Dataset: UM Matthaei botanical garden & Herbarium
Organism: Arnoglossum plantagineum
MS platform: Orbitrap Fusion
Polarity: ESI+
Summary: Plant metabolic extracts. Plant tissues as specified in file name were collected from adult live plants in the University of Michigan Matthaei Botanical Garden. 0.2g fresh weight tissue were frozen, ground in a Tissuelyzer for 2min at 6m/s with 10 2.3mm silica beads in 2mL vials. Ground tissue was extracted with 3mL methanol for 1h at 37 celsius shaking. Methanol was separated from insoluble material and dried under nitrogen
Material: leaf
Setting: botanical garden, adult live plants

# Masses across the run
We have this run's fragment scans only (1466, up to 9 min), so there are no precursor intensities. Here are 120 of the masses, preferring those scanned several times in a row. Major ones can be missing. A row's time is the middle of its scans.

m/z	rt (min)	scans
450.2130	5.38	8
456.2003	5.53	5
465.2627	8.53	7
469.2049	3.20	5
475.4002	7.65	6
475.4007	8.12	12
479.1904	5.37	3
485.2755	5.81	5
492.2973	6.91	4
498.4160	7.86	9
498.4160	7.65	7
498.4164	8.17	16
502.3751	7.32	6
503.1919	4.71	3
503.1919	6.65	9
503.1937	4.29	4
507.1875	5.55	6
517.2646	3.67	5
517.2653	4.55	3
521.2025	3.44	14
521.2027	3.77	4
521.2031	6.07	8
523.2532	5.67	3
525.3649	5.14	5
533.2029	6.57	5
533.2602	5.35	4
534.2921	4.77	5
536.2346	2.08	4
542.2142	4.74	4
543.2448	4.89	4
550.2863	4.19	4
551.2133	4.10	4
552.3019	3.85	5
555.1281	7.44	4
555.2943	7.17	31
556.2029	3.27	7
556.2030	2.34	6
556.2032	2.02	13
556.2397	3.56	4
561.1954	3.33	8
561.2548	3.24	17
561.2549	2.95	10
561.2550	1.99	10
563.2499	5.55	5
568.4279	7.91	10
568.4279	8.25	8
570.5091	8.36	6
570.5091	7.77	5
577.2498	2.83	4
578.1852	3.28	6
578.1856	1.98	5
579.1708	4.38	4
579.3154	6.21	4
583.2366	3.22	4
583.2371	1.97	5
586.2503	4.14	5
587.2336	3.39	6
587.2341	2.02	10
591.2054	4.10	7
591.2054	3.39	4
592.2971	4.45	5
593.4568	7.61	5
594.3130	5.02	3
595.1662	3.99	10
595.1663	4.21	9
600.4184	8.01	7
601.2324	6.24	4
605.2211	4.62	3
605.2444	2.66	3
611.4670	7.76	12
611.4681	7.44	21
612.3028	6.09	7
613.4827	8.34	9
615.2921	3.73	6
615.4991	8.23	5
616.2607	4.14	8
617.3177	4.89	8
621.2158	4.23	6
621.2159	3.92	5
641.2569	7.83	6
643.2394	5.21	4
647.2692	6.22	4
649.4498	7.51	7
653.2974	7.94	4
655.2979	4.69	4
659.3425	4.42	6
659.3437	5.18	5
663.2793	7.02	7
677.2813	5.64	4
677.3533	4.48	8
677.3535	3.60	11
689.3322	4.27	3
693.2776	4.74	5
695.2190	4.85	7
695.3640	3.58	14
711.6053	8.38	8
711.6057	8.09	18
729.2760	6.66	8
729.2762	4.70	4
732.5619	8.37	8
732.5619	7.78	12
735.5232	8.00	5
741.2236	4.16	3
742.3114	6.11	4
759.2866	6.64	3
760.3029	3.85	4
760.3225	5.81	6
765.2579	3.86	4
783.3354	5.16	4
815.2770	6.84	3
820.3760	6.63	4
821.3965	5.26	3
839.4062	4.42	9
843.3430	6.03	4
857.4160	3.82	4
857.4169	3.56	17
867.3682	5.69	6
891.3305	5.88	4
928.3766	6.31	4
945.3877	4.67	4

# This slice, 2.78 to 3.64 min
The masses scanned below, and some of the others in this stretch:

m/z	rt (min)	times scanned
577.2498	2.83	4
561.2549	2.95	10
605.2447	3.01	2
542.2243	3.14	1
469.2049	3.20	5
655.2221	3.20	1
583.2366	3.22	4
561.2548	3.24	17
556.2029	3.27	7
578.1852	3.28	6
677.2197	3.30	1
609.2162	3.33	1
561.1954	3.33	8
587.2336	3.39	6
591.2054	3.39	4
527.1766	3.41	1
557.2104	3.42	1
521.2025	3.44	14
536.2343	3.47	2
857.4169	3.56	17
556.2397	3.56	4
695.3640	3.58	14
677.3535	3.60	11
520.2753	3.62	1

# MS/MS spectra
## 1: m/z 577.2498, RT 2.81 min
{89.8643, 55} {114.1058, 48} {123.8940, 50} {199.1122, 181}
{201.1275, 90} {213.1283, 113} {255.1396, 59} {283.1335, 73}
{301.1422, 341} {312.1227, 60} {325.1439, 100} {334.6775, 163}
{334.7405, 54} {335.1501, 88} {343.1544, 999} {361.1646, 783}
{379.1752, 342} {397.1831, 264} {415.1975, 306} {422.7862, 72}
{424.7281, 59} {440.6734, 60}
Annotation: Ion C26H41O14+, likely [M+H]+ of C26H40O14; structure open. Some main peaks are unassigned, so the spectrum may be mixed.

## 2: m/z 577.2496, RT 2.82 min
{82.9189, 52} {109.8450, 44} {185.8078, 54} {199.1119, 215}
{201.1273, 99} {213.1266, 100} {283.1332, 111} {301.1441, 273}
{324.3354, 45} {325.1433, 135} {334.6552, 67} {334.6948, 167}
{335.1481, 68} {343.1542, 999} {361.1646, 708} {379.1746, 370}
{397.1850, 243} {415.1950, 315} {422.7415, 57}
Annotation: Ion C26H41O14+, likely [M+H]+ of C26H40O14; structure open. Some main peaks are unassigned, so the spectrum may be mixed.

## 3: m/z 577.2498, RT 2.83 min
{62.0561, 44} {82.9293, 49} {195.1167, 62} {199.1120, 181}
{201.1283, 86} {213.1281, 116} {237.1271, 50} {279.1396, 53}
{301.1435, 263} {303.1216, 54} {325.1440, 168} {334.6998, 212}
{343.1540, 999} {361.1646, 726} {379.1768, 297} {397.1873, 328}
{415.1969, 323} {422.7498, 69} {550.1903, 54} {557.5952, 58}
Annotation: Ion C26H41O14+, likely [M+H]+ of C26H40O14; structure open. Some main peaks are unassigned, so the spectrum may be mixed.

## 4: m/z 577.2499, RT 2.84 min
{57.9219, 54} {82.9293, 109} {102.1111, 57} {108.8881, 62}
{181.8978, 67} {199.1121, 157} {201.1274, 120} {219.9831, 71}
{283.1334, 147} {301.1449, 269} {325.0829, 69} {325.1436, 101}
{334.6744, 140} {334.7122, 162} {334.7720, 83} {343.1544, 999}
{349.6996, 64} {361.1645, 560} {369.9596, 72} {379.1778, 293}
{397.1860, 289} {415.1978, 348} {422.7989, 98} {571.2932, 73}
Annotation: Neutral losses: C6H10O5 to 415.1978, C6H12O6 to 397.1860.

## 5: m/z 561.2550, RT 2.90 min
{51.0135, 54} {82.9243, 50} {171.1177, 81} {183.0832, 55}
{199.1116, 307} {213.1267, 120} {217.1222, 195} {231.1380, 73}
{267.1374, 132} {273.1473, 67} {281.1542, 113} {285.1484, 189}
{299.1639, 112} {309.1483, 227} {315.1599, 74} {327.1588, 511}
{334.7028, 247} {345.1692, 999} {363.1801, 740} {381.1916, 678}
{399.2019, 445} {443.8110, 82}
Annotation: Ion C26H41O13+, likely [M+H]+ of C26H40O13; structure open. (p = 0.76).
Peaks: 399.2019 = C20H31O8+; 381.1916 = C20H29O7+; 363.1801 = C20H27O6+; 299.1639 = C19H23O3+; 285.1484 = C18H21O3+; 281.1542 = C19H21O2+; 267.1374 = C18H19O2+; 231.1380 = C15H19O2+; 217.1222 = C14H17O2+; 213.1267 = C15H17O+; 199.1116 = C14H15O+; 171.1177 = C13H15+

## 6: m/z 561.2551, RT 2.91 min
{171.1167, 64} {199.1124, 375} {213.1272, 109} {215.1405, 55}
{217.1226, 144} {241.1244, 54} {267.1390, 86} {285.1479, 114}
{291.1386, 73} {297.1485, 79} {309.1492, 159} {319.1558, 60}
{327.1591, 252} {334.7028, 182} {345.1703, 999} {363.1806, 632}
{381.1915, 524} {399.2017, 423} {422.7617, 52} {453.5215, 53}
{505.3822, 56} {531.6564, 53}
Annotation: Ion C26H41O13+, likely [M+H]+ of C26H40O13; structure open. (p = 0.76).
Peaks: 399.2017 = C20H31O8+; 381.1915 = C20H29O7+; 363.1806 = C20H27O6+; 319.1558 = C18H23O5+; 297.1485 = C19H21O3+; 291.1386 = C20H19O2+; 285.1479 = C18H21O3+; 267.1390 = C18H19O2+; 217.1226 = C14H17O2+; 213.1272 = C15H17O+; 199.1124 = C14H15O+; 171.1167 = C13H15+

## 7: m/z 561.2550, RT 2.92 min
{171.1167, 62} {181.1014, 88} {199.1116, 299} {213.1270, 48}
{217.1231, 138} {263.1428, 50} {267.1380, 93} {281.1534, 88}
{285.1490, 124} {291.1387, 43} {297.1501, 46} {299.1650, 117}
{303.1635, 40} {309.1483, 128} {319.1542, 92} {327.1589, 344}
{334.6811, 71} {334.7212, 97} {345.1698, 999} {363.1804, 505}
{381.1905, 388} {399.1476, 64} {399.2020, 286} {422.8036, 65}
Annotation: Ion C26H41O13+, likely [M+H]+ of C26H40O13; structure open. (p = 0.76).
Peaks: 399.2020 = C20H31O8+; 381.1905 = C20H29O7+; 363.1804 = C20H27O6+; 319.1542 = C18H23O5+; 299.1650 = C19H23O3+; 297.1501 = C19H21O3+; 291.1387 = C20H19O2+; 285.1490 = C18H21O3+; 281.1534 = C19H21O2+; 267.1380 = C18H19O2+; 263.1428 = C19H19O+; 217.1231 = C14H17O2+; 213.1270 = C15H17O+; 199.1116 = C14H15O+; 181.1014 = C14H13+; 171.1167 = C13H15+

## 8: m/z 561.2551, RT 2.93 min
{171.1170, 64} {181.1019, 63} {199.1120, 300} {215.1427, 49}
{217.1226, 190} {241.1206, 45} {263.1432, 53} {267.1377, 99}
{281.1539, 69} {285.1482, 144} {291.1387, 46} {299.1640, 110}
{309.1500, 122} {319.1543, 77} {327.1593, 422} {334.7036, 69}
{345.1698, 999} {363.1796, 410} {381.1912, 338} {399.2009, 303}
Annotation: Ion C26H41O13+, likely [M+H]+ of C26H40O13; structure open. (p = 0.92).
Peaks: 399.2009 = C20H31O8+; 381.1912 = C20H29O7+; 363.1796 = C20H27O6+; 319.1543 = C18H23O5+; 299.1640 = C19H23O3+; 291.1387 = C20H19O2+; 285.1482 = C18H21O3+; 281.1539 = C19H21O2+; 267.1377 = C18H19O2+; 263.1432 = C19H19O+; 217.1226 = C14H17O2+; 215.1427 = C15H19O+; 199.1120 = C14H15O+; 181.1019 = C14H13+; 171.1170 = C13H15+

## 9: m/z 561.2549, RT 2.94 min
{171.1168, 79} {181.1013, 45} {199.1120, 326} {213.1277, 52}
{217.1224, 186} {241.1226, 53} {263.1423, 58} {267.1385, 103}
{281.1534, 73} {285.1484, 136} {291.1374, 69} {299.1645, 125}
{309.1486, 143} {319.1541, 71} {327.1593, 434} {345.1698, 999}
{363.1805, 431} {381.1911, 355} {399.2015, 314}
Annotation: Ion C26H41O13+, likely [M+H]+ of C26H40O13; structure open. (p = 0.76).
Peaks: 399.2015 = C20H31O8+; 381.1911 = C20H29O7+; 363.1805 = C20H27O6+; 319.1541 = C18H23O5+; 299.1645 = C19H23O3+; 291.1374 = C20H19O2+; 285.1484 = C18H21O3+; 281.1534 = C19H21O2+; 267.1385 = C18H19O2+; 263.1423 = C19H19O+; 241.1226 = C16H17O2+; 217.1224 = C14H17O2+; 213.1277 = C15H17O+; 199.1120 = C14H15O+; 181.1013 = C14H13+; 171.1168 = C13H15+

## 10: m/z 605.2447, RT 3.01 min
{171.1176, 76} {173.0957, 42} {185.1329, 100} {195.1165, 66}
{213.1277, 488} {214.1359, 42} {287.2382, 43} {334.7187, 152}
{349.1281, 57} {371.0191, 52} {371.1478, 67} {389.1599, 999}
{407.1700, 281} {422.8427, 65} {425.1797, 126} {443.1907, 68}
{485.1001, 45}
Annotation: Neutral losses: C6H12O6 to 425.1797. Low-mass fragments fit 171.1176 C13H15+.

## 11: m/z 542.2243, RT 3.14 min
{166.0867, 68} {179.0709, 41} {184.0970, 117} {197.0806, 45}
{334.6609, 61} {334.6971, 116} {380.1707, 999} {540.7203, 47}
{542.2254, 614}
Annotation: Neutral losses: C6H10O5 to 380.1707. Candidate ion formulas, none certain: C25H36NO12+ 0.39.

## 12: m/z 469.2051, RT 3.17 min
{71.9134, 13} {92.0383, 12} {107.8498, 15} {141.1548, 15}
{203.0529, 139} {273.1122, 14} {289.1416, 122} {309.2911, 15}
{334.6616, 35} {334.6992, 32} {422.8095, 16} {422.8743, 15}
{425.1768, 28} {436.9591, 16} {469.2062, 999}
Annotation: Ion C21H34NaO10+, likely [M+Na]+ of C21H34O10; structure open. A better scan would help confirm this. (p = 0.87).
Ranked candidates for C21H34O10 [M+Na]+: CC(=CCC(COC1OC(CO)C(O)C(O)C1O)C(C)C(=O)O)CC1CC(C)C(=O)O1: 10%; something else: 90%
Peaks: 469.2062 = C21H34NaO10+ (precursor); 425.1768 = C19H30NaO9+; 289.1416 = C15H22NaO4+; 203.0529 = C6H12NaO6+

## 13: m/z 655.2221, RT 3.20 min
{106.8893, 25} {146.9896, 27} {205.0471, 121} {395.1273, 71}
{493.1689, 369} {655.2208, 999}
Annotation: Tentative composition C28H40NaO16+. (p = 0.57).
Peaks: 655.2208 = C28H40NaO16+ (precursor); 493.1689 = C22H30NaO11+; 205.0471 = C9H10NaO4+

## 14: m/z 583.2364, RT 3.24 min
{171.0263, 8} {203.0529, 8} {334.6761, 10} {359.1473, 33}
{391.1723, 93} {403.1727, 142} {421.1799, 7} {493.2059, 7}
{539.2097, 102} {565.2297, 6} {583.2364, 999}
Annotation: Tentative composition C26H40NaO13+. (p = 0.77).
Peaks: 583.2364 = C26H40NaO13+ (precursor); 539.2097 = C24H36NaO12+; 403.1727 = C20H28NaO7+; 391.1723 = C19H28NaO7+; 359.1473 = C18H24NaO6+; 203.0529 = C6H12NaO6+; 171.0263 = C5H8NaO5+

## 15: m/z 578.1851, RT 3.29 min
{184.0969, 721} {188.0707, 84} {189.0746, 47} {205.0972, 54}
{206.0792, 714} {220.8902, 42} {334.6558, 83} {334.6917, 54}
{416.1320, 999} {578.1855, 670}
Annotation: Tentative composition C25H33NNaO13+. (p = 0.68).
Peaks: 578.1855 = C25H33NNaO13+ (precursor); 416.1320 = C19H23NNaO8+; 206.0792 = C9H13NNaO3+; 188.0707 = C11H10NO2+; 184.0969 = C9H14NO3+

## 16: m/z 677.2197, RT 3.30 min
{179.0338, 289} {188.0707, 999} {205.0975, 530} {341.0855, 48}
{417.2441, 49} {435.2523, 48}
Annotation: Candidate ion formulas, none certain: C31H37N2O15+ 0.28.

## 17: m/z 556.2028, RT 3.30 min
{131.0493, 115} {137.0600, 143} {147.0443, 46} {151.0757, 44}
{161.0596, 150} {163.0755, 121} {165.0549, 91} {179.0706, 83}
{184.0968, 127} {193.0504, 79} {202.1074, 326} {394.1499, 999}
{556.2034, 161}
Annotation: The ion is C25H34NO13+. (p = 0.94).
Peaks: 556.2034 = C25H34NO13+ (precursor); 394.1499 = C19H24NO8+; 202.1074 = C9H16NO4+; 193.0504 = C10H9O4+; 184.0968 = C9H14NO3+; 179.0706 = C10H11O3+; 165.0549 = C9H9O3+; 163.0755 = C10H11O2+; 161.0596 = C10H9O2+; 151.0757 = C9H11O2+; 147.0443 = C9H7O2+; 137.0600 = C8H9O2+; 131.0493 = C9H7O+

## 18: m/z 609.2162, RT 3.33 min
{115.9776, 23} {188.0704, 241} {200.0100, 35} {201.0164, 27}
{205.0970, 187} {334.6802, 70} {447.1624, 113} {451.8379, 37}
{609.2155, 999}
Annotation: Tentative composition C27H38NaO14+. A better scan would help confirm this.

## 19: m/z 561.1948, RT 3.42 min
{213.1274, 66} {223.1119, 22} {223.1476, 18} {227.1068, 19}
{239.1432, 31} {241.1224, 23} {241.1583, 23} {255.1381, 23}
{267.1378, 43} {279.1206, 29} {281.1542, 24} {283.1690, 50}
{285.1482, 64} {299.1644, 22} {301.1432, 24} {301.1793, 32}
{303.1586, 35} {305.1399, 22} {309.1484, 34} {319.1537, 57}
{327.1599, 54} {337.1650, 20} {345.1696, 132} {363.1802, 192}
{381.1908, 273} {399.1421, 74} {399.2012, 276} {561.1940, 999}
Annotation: Likely Tanegoside (Not validated), COc1cc(C2OCC(C(OC3OC(CO)C(O)C(O)C3O)c3ccc(O)c(OC)c3)C2CO)ccc1O or a close isomer (C26H34O12, [M+Na]+). (p = 0.77). Likely class: Lignan glycosides. A better scan would help confirm this.
Ranked candidates for C26H34O12 [M+Na]+: Tanegoside (Not validated), COc1cc(C2OCC(C(OC3OC(CO)C(O)C(O)C3O)c3ccc(O)c(OC)c3)C2CO)ccc1O: 15%; something else: 85%
Peaks: 561.1940 = C26H34NaO12+ (precursor); 399.1421 = C20H24NaO7+; 363.1802 = C20H27O6+; 345.1696 = C20H25O5+; 337.1650 = C18H25O6+; 327.1599 = C20H23O4+; 319.1537 = C18H23O5+; 309.1484 = C20H21O3+; 305.1399 = C17H21O5+; 301.1432 = C18H21O4+; 299.1644 = C19H23O3+; 285.1482 = C18H21O3+; 283.1690 = C19H23O2+; 281.1542 = C19H21O2+; 279.1206 = C13H20NaO5+; 267.1378 = C18H19O2+; 255.1381 = C17H19O2+; 241.1583 = C17H21O+; 241.1224 = C16H17O2+; 239.1432 = C17H19O+; 227.1068 = C15H15O2+; 223.1476 = C17H19+; 223.1119 = C16H15O+; 213.1274 = C15H17O+

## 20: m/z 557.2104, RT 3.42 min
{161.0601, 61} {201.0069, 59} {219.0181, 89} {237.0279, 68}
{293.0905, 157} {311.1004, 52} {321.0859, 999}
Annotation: Candidate ion formulas, none certain: C21H38N2O13P+ 0.12.

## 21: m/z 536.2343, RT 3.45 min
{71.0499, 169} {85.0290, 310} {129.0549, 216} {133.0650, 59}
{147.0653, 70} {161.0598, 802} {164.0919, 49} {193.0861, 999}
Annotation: Ion C23H38NO13+, likely [M+NH4]+ of C23H34O13; structure open. (p = 1.00). Likely class: Organooxygen compounds.
Ranked candidates for C23H34O13 [M+NH4]+: COc1cc(C=CCO)cc(OC)c1OC1OC(COC2OC(C)C(O)C(O)C2O)C(O)C(O)C1O: 5%; COc1cc(C=CCOC2OC(CO)C(O)C(O)C2O)cc(OC)c1OC1OC(C)C(O)C(O)C1O (in silico): 5%; COc1cc(C=CCOC2OC(C)C(O)C(O)C2O)cc(OC)c1OC1OC(CO)C(O)C(O)C1O (in silico): 3%; something else: 87%
Peaks: 193.0861 = C11H13O3+; 164.0919 = C6H14NO4+; 161.0598 = C10H9O2+; 147.0653 = C6H11O4+; 133.0650 = C9H9O+; 129.0549 = C6H9O3+; 85.0290 = C4H5O2+; 71.0499 = C4H7O+

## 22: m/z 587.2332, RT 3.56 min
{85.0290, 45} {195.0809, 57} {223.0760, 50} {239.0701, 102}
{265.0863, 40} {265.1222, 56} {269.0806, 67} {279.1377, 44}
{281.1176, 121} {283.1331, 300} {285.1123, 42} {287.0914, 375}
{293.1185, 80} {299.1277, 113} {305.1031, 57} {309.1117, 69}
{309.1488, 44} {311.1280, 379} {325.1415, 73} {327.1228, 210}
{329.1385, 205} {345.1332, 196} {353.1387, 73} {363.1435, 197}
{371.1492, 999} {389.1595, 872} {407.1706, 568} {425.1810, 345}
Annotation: Ion C27H39O14+, likely [M+H]+ of C27H38O14; structure open. (p = 0.85).
Peaks: 425.1810 = C21H29O9+; 407.1706 = C21H27O8+; 389.1595 = C21H25O7+; 363.1435 = C19H23O7+; 345.1332 = C19H21O6+; 329.1385 = C19H21O5+; 311.1280 = C19H19O4+; 309.1488 = C20H21O3+; 309.1117 = C19H17O4+; 305.1031 = C16H17O6+; 299.1277 = C18H19O4+; 293.1185 = C19H17O3+; 287.0914 = C16H15O5+; 285.1123 = C17H17O4+; 283.1331 = C18H19O3+; 281.1176 = C18H17O3+; 279.1377 = C19H19O2+; 269.0806 = C16H13O4+; 265.1222 = C18H17O2+; 265.0863 = C17H13O3+; 239.0701 = C15H11O3+; 223.0760 = C15H11O2+; 195.0809 = C14H11O+; 85.0290 = C4H5O2+

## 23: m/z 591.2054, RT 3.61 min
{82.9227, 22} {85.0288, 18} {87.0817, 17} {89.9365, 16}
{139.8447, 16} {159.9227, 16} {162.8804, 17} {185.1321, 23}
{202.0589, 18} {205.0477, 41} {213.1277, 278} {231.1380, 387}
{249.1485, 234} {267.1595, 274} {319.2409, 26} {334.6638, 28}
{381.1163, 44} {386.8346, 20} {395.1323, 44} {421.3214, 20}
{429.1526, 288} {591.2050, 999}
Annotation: Ion C27H36NaO13+, likely [M+Na]+ of C27H36O13; structure open. (p = 0.97).
Peaks: 591.2050 = C27H36NaO13+ (precursor); 429.1526 = C21H26NaO8+; 381.1163 = C16H22NaO9+; 267.1595 = C15H23O4+; 249.1485 = C15H21O3+; 231.1380 = C15H19O2+; 213.1277 = C15H17O+; 205.0477 = C9H10NaO4+; 185.1321 = C14H17+; 85.0288 = C4H5O2+

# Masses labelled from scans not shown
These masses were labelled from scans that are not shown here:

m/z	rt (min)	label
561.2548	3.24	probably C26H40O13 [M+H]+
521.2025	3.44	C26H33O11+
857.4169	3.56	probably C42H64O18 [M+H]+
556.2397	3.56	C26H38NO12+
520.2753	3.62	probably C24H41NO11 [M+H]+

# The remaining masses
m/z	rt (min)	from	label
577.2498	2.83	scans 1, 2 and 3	probably C26H40O14 [M+H]+ (the spectrum may be mixed)
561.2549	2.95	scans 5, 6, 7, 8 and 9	probably C26H40O13 [M+H]+
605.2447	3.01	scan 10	no label
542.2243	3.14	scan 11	no label
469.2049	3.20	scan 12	probably C21H34O10 [M+Na]+
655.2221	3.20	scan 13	tentatively C28H40NaO16+
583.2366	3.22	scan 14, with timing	probably [M+Na]+ of the molecule that gives 561.2548 (C26H40O13)
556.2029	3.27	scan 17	C25H34NO13+
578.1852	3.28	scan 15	tentatively C25H33NNaO13+
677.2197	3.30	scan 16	no label
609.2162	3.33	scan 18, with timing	probably [M+Na]+ of the molecule that gives 587.2336 (C27H38O14)
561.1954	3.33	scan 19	likely Tanegoside (Not validated) or an isomer, C26H34O12 [M+Na]+
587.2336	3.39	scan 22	probably C27H38O14 [M+H]+
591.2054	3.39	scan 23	probably C27H36O13 [M+Na]+
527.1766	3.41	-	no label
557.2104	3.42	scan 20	no label
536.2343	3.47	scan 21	probably C23H34O13 [M+NH4]+
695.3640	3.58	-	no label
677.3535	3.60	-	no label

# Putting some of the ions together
- At 3.24 min, 2 masses probably come from one molecule, C26H40O13: 561.2548 [M+H]+ and 583.2366 [M+Na]+.
- At 3.39 min, 2 masses probably come from one molecule, C27H38O14: 587.2336 [M+H]+ and 609.2162 [M+Na]+.